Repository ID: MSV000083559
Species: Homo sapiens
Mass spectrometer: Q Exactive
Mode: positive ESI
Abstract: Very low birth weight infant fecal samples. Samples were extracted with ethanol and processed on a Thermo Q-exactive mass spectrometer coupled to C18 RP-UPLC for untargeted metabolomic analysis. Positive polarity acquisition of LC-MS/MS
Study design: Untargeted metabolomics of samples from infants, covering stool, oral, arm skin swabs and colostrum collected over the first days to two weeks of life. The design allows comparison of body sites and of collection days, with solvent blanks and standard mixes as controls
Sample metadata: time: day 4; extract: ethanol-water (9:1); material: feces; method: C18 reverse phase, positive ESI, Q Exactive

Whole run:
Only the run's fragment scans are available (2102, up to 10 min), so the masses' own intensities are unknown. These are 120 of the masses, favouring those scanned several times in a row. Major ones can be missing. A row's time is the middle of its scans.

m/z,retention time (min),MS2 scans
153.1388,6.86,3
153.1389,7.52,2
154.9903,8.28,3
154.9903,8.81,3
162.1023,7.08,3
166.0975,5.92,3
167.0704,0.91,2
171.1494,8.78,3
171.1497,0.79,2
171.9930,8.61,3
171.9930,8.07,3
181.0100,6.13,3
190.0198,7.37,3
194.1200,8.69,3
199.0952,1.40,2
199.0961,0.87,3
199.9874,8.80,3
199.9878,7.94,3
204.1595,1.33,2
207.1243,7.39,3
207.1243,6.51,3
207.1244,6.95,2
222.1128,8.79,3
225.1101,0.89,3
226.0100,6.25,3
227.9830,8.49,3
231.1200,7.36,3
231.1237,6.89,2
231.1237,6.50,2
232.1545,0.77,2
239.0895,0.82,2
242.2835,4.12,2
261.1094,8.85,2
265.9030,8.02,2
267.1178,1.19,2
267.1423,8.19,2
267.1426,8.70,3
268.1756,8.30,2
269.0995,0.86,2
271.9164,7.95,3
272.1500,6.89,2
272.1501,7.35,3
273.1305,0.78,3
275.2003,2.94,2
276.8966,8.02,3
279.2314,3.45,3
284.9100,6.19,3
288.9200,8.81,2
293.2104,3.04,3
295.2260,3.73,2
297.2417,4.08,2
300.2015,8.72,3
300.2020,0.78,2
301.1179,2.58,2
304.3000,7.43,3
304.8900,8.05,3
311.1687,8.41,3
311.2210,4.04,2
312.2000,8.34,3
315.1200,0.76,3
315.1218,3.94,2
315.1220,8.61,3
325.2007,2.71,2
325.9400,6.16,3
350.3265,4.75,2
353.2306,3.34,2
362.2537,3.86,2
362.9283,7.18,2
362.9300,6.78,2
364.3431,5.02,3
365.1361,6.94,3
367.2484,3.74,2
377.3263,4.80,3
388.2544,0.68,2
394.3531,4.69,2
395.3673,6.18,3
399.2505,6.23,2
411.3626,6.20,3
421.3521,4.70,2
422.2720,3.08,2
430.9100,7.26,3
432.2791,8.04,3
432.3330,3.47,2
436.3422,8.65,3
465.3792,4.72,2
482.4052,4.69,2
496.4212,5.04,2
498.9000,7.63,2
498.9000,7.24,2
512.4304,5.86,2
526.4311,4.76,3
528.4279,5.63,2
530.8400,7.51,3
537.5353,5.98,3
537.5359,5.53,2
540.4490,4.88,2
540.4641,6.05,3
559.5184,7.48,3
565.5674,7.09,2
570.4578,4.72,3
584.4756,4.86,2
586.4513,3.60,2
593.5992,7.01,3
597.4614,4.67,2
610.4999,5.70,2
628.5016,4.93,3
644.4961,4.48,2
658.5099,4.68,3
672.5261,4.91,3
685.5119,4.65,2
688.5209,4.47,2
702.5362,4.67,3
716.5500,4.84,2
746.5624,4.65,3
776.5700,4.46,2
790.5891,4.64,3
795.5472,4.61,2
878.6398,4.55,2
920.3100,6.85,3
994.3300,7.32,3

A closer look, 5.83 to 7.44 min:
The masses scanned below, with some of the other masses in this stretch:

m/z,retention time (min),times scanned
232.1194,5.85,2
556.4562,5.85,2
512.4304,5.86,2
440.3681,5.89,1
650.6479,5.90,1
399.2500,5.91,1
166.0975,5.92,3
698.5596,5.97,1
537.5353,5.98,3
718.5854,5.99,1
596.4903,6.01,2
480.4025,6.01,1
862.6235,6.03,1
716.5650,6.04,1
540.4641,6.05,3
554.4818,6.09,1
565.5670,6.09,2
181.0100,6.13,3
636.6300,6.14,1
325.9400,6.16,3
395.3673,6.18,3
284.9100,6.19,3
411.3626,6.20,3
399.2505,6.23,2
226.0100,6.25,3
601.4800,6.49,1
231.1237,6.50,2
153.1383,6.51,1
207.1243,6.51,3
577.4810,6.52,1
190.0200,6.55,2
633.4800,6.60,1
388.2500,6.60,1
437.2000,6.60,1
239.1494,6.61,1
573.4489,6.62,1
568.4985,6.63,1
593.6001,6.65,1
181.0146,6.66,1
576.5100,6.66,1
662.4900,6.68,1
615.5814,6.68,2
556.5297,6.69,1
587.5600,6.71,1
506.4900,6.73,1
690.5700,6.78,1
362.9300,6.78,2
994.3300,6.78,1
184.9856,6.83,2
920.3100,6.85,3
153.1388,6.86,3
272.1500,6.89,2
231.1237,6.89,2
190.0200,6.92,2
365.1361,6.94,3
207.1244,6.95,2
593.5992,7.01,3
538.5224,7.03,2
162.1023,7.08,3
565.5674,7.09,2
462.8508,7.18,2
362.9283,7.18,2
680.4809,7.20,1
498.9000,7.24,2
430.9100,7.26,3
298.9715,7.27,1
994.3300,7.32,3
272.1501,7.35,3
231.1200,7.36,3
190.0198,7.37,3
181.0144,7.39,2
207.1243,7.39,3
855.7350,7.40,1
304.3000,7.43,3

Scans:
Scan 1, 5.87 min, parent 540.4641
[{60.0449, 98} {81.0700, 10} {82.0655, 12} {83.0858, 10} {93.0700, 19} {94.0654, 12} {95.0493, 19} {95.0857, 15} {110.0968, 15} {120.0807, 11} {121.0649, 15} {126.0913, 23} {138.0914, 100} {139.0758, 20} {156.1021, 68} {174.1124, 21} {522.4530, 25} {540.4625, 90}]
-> Tentative composition C32H62NO5+. This ion alone may not settle the call.
Peak formulas, by exact mass:
  81.0700 C6H9+
  83.0858 C6H11+
  93.0700 C7H9+
  95.0493 C6H7O+
  95.0857 C7H11+
  121.0649 C8H9O+
  139.0758 C8H11O2+
  156.1021 C8H14NO2+
  174.1124 C8H16NO3+
  522.4530 C32H60NO4+ (H2O lost)
  540.4625 precursor

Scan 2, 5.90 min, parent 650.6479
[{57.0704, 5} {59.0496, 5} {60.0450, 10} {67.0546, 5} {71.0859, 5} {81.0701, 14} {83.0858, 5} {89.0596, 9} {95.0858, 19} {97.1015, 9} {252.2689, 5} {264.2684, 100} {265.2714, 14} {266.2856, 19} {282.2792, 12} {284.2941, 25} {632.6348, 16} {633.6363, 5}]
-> ceramide; Cer 18:1;O2/24:0; C42H83NO3; [M+H]+. Double-bond positions are not determined.
Peak formulas, by exact mass:
  57.0704 C4H9+
  59.0496 C3H7O+
  60.0450 C2H6NO+
  67.0546 C5H7+
  71.0859 C5H11+
  81.0701 C6H9+
  83.0858 C6H11+
  95.0858 C7H11+
  97.1015 C7H13+
  252.2689 C17H34N+
  264.2684 C18H34N+
  266.2856 C18H36N+
  282.2792 C18H36NO+
  284.2941 C18H38NO+
  632.6348 C42H82NO2+ (H2O lost)

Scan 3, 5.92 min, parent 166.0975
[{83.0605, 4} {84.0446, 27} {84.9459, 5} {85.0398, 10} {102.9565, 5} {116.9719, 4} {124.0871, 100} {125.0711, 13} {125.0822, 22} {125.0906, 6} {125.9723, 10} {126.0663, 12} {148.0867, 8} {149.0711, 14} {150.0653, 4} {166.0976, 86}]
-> The ion is C8H12N3O+.
Peak formulas, by exact mass:
  83.0605 C4H7N2+ (C4H5NO lost)
  84.0446 C4H6NO+ (C4H6N2 lost)
  85.0398 C3H5N2O+ (C5H7N lost)
  124.0871 C6H10N3+ (C2H2O lost)
  125.0711 C6H9N2O+ (C2H3N lost)
  126.0663 C5H8N3O+ (C3H4 lost)
  148.0867 C8H10N3+ (H2O lost)
  149.0711 C8H9N2O+ (NH3 lost)
  150.0653 C7H8N3O+ (CH4 lost)
  166.0976 precursor

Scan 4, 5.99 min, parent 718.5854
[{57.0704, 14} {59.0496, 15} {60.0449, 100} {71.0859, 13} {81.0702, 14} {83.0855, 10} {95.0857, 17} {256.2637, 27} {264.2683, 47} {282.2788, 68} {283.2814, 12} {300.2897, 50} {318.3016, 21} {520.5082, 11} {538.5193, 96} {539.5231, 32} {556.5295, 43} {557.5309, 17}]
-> Likely formula C40H79NO9 ([M+H]+, ion C40H80NO9+). Likely class: Fatty Acyls.
Peak formulas, by exact mass:
  57.0704 C4H9+
  59.0496 C3H7O+
  60.0449 C2H6NO+
  71.0859 C5H11+
  81.0702 C6H9+
  83.0855 C6H11+
  95.0857 C7H11+
  256.2637 C16H34NO+
  264.2683 C18H34N+
  282.2788 C18H36NO+
  300.2897 C18H38NO2+
  318.3016 C18H40NO3+
  520.5082 C34H66NO2+ (C6H14O7 lost)
  538.5193 C34H68NO3+ (C6H12O6 lost)
  556.5295 C34H70NO4+ (C6H10O5 lost)

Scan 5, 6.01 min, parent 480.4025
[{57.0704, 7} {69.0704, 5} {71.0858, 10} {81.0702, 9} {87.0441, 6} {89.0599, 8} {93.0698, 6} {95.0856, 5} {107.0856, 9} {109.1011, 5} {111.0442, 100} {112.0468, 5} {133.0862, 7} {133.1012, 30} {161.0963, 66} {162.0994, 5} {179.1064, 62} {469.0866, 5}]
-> Likely formula C29H50O4 ([M+NH4]+, ion C29H54NO4+).
Peak formulas, by exact mass:
  57.0704 C4H9+
  69.0704 C5H9+
  71.0858 C5H11+
  81.0702 C6H9+
  87.0441 C4H7O2+
  93.0698 C7H9+
  95.0856 C7H11+
  107.0856 C8H11+
  109.1011 C8H13+
  111.0442 C6H7O2+
  133.1012 C10H13+
  161.0963 C11H13O+
  179.1064 C11H15O2+

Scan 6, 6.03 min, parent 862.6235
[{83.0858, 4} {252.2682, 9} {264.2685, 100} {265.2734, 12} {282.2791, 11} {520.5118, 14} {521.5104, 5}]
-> Level 3: C46H87NO13 | [M+H]+ | Hex2Cer 18:1;O2/16:0 or isomer. Double-bond positions are not determined. Belongs to dihexosylceramide.
Peak formulas, by exact mass:
  252.2682 C17H34N+
  264.2685 C18H34N+
  282.2791 C18H36NO+
  520.5118 C34H66NO2+

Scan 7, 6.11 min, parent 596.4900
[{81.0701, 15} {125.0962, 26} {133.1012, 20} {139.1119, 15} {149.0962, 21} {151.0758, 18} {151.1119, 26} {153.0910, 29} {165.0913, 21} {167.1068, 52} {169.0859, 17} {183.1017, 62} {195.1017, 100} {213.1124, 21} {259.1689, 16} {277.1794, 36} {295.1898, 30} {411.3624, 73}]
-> Likely formula C35H62O6 ([M+NH4]+, ion C35H66NO6+).
Peak formulas, by exact mass:
  81.0701 C6H9+
  125.0962 C8H13O+
  133.1012 C10H13+
  139.1119 C9H15O+
  149.0962 C10H13O+
  151.0758 C9H11O2+
  151.1119 C10H15O+
  153.0910 C9H13O2+
  165.0913 C10H13O2+
  167.1068 C10H15O2+
  169.0859 C9H13O3+
  183.1017 C10H15O3+
  195.1017 C11H15O3+
  213.1124 C11H17O4+
  259.1689 C17H23O2+
  277.1794 C17H25O3+
  295.1898 C17H27O4+

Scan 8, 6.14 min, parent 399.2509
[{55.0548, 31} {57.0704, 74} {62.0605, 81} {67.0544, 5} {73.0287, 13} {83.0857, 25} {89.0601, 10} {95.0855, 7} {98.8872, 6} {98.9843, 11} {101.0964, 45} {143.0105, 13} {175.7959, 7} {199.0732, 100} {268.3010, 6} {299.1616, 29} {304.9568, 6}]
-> [M+H]+ of C18H39O7P: Tri(butoxyethyl)phosphate, CCCCOCCOP(=O)(OCCOCCCC)OCCOCCCC. Likely class: Organic phosphoric acids and derivatives.
Ranked candidates for C18H39O7P [M+H]+:
  Tri(butoxyethyl)phosphate, CCCCOCCOP(=O)(OCCOCCCC)OCCOCCCC, p=93%
  none of these, p=7%
Peak formulas, by exact mass:
  55.0548 C4H7+
  57.0704 C4H9+ (*CCCC)
  67.0544 C5H7+
  73.0287 C3H5O2+
  83.0857 C6H11+
  89.0601 C4H9O2+
  95.0855 C7H11+
  98.9843 H4O4P+
  101.0964 C6H13O+ (*CCOCCCC)
  143.0105 C2H8O5P+
  199.0732 C6H16O5P+
  299.1616 C12H28O6P+ (*OP(=O)(OCCOCCCC)OCCOCCCC)

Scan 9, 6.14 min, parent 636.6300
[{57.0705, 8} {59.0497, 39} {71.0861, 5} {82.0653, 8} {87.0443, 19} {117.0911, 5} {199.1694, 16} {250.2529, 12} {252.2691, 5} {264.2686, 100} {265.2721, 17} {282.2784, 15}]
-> Fragments are those of a ceramide. Mass fits Cer 18:1;O2/23:0, C41H81NO3, as [M+H]+.
Peak formulas, by exact mass:
  57.0705 C4H9+
  59.0497 C3H7O+
  71.0861 C5H11+
  82.0653 C5H8N+
  87.0443 C4H7O2+
  117.0911 C6H13O2+
  199.1694 C12H23O2+
  250.2529 C17H32N+
  252.2691 C17H34N+
  264.2686 C18H34N+
  282.2784 C18H36NO+

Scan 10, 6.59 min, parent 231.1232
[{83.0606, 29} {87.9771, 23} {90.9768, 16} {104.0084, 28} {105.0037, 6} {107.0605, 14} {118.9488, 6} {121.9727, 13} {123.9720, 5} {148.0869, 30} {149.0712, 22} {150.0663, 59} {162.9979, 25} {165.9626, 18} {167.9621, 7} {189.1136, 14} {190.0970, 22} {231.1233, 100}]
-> Tentative composition C12H15N4O+. This spectrum alone may not be enough to confirm it.
Peak formulas, by exact mass:
  83.0606 C4H7N2+ (C8H8N2O lost)
  107.0605 C6H7N2+ (C6H8N2O lost)
  148.0869 C8H10N3+ (C4H5NO lost)
  149.0712 C8H9N2O+ (C4H6N2 lost)
  150.0663 C7H8N3O+ (C5H7N lost)
  189.1136 C10H13N4+ (C2H2O lost)
  190.0970 C10H12N3O+ (C2H3N lost)
  231.1233 precursor

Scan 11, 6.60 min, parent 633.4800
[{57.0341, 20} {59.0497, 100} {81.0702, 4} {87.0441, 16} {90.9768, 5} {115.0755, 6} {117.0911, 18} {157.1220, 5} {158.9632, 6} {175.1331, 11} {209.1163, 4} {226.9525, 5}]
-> Low-mass fragments fit 87.0441 C4H7O2+, 59.0497 C3H7O+, 57.0341 C3H5O+.

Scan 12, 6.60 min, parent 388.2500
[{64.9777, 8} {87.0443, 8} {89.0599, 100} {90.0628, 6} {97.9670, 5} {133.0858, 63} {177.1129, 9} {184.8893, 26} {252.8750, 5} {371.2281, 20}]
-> Low-mass fragments fit 89.0599 C4H9O2+, 87.0443 C4H7O2+. Possible markers: 89.0599 (polyethylene glycol unit). Tentative formulas, best first: C20H38NO4S+ 0.13.

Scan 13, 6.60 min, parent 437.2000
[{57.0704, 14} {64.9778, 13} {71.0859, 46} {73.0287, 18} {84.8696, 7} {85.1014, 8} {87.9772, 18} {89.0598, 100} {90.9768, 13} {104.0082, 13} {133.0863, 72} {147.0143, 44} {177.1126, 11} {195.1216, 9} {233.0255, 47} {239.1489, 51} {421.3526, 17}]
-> Low-mass fragments fit 89.0598 C4H9O2+, 85.1014 C6H13+, 73.0287 C3H5O2+, 71.0859 C5H11+, 57.0704 C4H9+. Possible markers: 89.0598 (polyethylene glycol unit).

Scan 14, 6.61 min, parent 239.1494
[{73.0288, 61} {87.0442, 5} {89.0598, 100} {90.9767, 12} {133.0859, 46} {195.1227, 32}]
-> [M+H]+ of C10H22O6, probably pentaethylene glycol, OCCOCCOCCOCCOCCO. Likely class: Organooxygen compounds.
Ranked candidates for C10H22O6 [M+H]+:
  pentaethylene glycol, OCCOCCOCCOCCOCCO, p=88%
  none of these, p=12%
Peak formulas, by exact mass:
  73.0288 C3H5O2+
  87.0442 C4H7O2+
  89.0598 C4H9O2+ (*CCOCCO)
  133.0859 C6H13O3+ (*CCOCCOCCO)
  195.1227 C8H19O5+ (C2H4O lost)

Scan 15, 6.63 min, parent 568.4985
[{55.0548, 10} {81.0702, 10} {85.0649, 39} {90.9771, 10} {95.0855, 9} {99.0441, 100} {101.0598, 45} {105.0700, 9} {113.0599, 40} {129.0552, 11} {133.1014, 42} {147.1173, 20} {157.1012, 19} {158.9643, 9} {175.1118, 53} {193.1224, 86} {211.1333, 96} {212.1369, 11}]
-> Low-mass fragments fit 157.1012 C12H13+, 147.1173 C11H15+, 133.1014 C10H13+, 129.0552 C6H9O3+, 105.0700 C8H9+, 95.0855 C7H11+, 81.0702 C6H9+, 55.0548 C4H7+.

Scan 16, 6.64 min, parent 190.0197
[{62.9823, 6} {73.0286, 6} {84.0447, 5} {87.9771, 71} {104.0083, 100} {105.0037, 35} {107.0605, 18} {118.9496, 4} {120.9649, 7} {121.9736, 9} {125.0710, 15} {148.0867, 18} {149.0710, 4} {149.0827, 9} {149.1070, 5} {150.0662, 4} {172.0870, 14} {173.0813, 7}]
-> Not annotated.

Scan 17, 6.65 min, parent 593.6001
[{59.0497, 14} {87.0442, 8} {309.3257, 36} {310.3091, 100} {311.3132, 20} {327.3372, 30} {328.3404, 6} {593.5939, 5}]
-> Likely CCCCCCCCCCCCCCCCCC(=O)NCCNC(=O)CCCCCCCCCCCCCCCCC or a close isomer (C38H76N2O2, [M+H]+). Likely class: Fatty Acyls.
Peak formulas, by exact mass:
  59.0497 C3H7O+
  87.0442 C4H7O2+
  309.3257 C20H41N2+
  310.3091 C20H40NO+
  327.3372 C20H43N2O+
  593.5939 precursor

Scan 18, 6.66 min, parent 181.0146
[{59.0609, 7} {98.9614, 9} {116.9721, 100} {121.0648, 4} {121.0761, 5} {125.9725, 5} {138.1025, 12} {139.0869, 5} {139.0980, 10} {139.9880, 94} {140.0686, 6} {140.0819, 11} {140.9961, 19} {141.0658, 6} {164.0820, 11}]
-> Likely nickel adduct ion: NiC6H9N3+.

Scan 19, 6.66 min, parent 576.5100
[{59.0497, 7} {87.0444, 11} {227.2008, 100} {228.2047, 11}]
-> Low-mass fragments fit 87.0444 C4H7O2+, 59.0497 C3H7O+. Tentative formulas, best first: C35H66N3O3+ 0.36.

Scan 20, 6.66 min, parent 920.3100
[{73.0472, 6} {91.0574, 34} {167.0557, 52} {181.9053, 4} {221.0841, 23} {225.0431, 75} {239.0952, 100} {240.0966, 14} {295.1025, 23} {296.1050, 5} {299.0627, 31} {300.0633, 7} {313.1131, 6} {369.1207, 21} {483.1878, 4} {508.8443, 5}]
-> Likely siloxane background ion.

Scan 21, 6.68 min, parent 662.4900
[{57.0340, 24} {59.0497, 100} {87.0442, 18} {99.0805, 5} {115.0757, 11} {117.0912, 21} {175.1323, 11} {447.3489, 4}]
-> Low-mass fragments fit 87.0442 C4H7O2+, 59.0497 C3H7O+, 57.0340 C3H5O+. Tentative formulas, best first: C39H69NO5P+ 0.27.

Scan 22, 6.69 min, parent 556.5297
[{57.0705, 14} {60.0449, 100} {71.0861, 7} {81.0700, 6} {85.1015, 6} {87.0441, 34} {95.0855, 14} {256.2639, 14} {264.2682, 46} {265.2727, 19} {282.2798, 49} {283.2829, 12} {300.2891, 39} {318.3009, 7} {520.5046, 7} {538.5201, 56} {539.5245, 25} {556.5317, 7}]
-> Tentatively the lipid Cer 34:0;O3 (C34H69NO4, [M+H]+).
Peak formulas, by exact mass:
  57.0705 C4H9+
  60.0449 C2H6NO+
  71.0861 C5H11+
  81.0700 C6H9+
  85.1015 C6H13+
  87.0441 C4H7O2+
  95.0855 C7H11+
  256.2639 C16H34NO+
  264.2682 C18H34N+
  282.2798 C18H36NO+
  300.2891 C18H38NO2+
  318.3009 C18H40NO3+
  538.5201 C34H68NO3+ (H2O lost)
  556.5317 precursor

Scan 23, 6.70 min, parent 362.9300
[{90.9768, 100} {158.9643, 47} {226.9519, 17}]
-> Likely salt cluster ion.

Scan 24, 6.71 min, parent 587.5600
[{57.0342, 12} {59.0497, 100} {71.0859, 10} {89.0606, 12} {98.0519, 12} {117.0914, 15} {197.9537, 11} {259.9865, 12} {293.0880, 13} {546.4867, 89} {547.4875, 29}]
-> Low-mass fragments fit 89.0606 C4H9O2+, 71.0859 C5H11+, 59.0497 C3H7O+, 57.0342 C3H5O+.

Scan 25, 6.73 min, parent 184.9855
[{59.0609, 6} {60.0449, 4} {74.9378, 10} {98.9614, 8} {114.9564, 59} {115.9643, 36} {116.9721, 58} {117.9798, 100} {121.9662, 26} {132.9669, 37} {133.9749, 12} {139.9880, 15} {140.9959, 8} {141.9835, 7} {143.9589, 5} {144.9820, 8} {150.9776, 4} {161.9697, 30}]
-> Likely inorganic or metal-containing ion.

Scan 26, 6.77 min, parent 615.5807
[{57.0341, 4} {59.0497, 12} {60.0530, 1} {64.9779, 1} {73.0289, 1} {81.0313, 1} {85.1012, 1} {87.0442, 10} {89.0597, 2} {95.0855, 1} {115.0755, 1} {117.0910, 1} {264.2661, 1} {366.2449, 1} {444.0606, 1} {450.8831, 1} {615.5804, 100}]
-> Appears at about the same time as scan 17, and together they fit one molecule, C38H76N2O2, as [M+H]+ there and [M+Na]+ here. Without that clue: Likely inorganic or metal-containing ion. A better scan would help confirm this.

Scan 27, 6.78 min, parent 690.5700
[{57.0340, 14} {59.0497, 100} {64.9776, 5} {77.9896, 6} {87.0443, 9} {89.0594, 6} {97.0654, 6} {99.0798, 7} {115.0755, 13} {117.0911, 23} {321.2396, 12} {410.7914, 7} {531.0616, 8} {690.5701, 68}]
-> Low-mass fragments fit 97.0654 C6H9O+, 89.0594 C4H9O2+, 87.0443 C4H7O2+, 59.0497 C3H7O+, 57.0340 C3H5O+.

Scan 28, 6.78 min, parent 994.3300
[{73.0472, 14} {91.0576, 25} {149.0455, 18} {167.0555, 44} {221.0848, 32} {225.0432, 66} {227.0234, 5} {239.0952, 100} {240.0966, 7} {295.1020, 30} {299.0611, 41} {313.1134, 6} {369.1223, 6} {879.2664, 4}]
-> Likely siloxane background ion.

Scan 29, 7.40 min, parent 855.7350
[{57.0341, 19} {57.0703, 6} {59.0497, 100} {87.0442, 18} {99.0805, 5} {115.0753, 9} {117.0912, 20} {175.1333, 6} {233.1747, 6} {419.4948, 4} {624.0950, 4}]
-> Low-mass fragments fit 87.0442 C4H7O2+, 59.0497 C3H7O+, 57.0703 C4H9+, 57.0341 C3H5O+.

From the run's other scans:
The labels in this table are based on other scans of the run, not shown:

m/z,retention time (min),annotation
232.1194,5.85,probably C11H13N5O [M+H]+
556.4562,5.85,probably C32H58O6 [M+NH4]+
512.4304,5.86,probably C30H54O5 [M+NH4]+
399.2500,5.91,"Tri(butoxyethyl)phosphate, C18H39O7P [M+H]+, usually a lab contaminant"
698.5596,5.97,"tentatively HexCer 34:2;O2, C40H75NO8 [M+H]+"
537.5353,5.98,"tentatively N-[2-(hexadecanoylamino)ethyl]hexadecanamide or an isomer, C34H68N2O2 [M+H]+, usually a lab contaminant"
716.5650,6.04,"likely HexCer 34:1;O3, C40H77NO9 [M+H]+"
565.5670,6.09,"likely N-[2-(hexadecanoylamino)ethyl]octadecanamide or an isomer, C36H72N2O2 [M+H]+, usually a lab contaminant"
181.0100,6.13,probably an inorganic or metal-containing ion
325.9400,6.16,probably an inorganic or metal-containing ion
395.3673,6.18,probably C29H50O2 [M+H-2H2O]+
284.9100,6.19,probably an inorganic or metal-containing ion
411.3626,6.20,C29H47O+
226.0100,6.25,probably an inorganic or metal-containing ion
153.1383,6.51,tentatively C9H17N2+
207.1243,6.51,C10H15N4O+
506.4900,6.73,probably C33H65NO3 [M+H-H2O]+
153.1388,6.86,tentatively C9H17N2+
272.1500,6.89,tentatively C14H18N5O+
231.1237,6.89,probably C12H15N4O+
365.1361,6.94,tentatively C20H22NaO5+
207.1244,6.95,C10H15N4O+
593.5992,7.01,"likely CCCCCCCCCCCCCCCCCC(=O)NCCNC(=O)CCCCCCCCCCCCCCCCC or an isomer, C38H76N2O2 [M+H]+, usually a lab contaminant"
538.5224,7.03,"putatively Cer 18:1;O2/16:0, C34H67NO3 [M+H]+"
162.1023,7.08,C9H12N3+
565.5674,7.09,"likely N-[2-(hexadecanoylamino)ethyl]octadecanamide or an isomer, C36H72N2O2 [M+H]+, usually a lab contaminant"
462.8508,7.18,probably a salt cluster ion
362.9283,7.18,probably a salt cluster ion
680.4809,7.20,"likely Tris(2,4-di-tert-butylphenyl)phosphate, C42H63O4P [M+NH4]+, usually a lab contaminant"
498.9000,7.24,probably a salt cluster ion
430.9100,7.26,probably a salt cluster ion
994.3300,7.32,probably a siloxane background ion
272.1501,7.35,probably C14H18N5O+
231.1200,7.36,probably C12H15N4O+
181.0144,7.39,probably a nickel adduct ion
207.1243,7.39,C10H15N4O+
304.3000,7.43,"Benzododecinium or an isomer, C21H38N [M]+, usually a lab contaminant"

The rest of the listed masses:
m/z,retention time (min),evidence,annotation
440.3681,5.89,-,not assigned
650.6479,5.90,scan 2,"Cer 18:1;O2/24:0, C42H83NO3 [M+H]+"
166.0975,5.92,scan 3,C8H12N3O+
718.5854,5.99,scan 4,probably C40H79NO9 [M+H]+
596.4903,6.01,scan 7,probably C35H62O6 [M+NH4]+
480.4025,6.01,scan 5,probably C29H50O4 [M+NH4]+
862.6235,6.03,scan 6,"tentatively Hex2Cer 18:1;O2/16:0 or an isomer, C46H87NO13 [M+H]+"
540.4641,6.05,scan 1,tentatively C32H62NO5+
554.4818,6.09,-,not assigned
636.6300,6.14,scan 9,"Cer 18:1;O2/23:0, C41H81NO3 [M+H]+"
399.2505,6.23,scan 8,"Tri(butoxyethyl)phosphate, C18H39O7P [M+H]+, usually a lab contaminant"
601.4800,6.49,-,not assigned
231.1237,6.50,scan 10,tentatively C12H15N4O+
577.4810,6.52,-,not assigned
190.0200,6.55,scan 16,not assigned
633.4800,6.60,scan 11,not assigned
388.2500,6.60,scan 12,not assigned
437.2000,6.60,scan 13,not assigned
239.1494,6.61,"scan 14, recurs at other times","likely pentaethylene glycol, C10H22O6 [M+H]+, usually a lab contaminant (perhaps background, or a peak's tail)"
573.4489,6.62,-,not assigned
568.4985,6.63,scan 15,not assigned
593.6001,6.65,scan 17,"likely CCCCCCCCCCCCCCCCCC(=O)NCCNC(=O)CCCCCCCCCCCCCCCCC or an isomer, C38H76N2O2 [M+H]+, usually a lab contaminant"
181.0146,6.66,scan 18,probably a nickel adduct ion
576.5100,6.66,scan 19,not assigned
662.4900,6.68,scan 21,not assigned
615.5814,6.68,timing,"probably [M+Na]+ of the molecule that gives 593.6001 (C38H76N2O2), usually a lab contaminant"
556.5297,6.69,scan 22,"tentatively Cer 34:0;O3, C34H69NO4 [M+H]+"
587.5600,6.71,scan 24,not assigned
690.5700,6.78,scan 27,not assigned
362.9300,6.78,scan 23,probably a salt cluster ion
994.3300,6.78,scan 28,probably a siloxane background ion
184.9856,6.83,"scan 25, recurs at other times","probably an inorganic or metal-containing ion (perhaps background, or a peak's tail)"
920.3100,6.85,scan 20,probably a siloxane background ion
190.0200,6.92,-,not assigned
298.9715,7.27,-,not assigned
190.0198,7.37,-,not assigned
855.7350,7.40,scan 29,not assigned

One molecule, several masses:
- At 6.65 min, 2 masses probably come from one molecule, likely CCCCCCCCCCCCCCCCCC(=O)NCCNC(=O)CCCCCCCCCCCCCCCCC or an isomer (C38H76N2O2), usually a lab contaminant: 593.6001 [M+H]+ and 615.5814 [M+Na]+.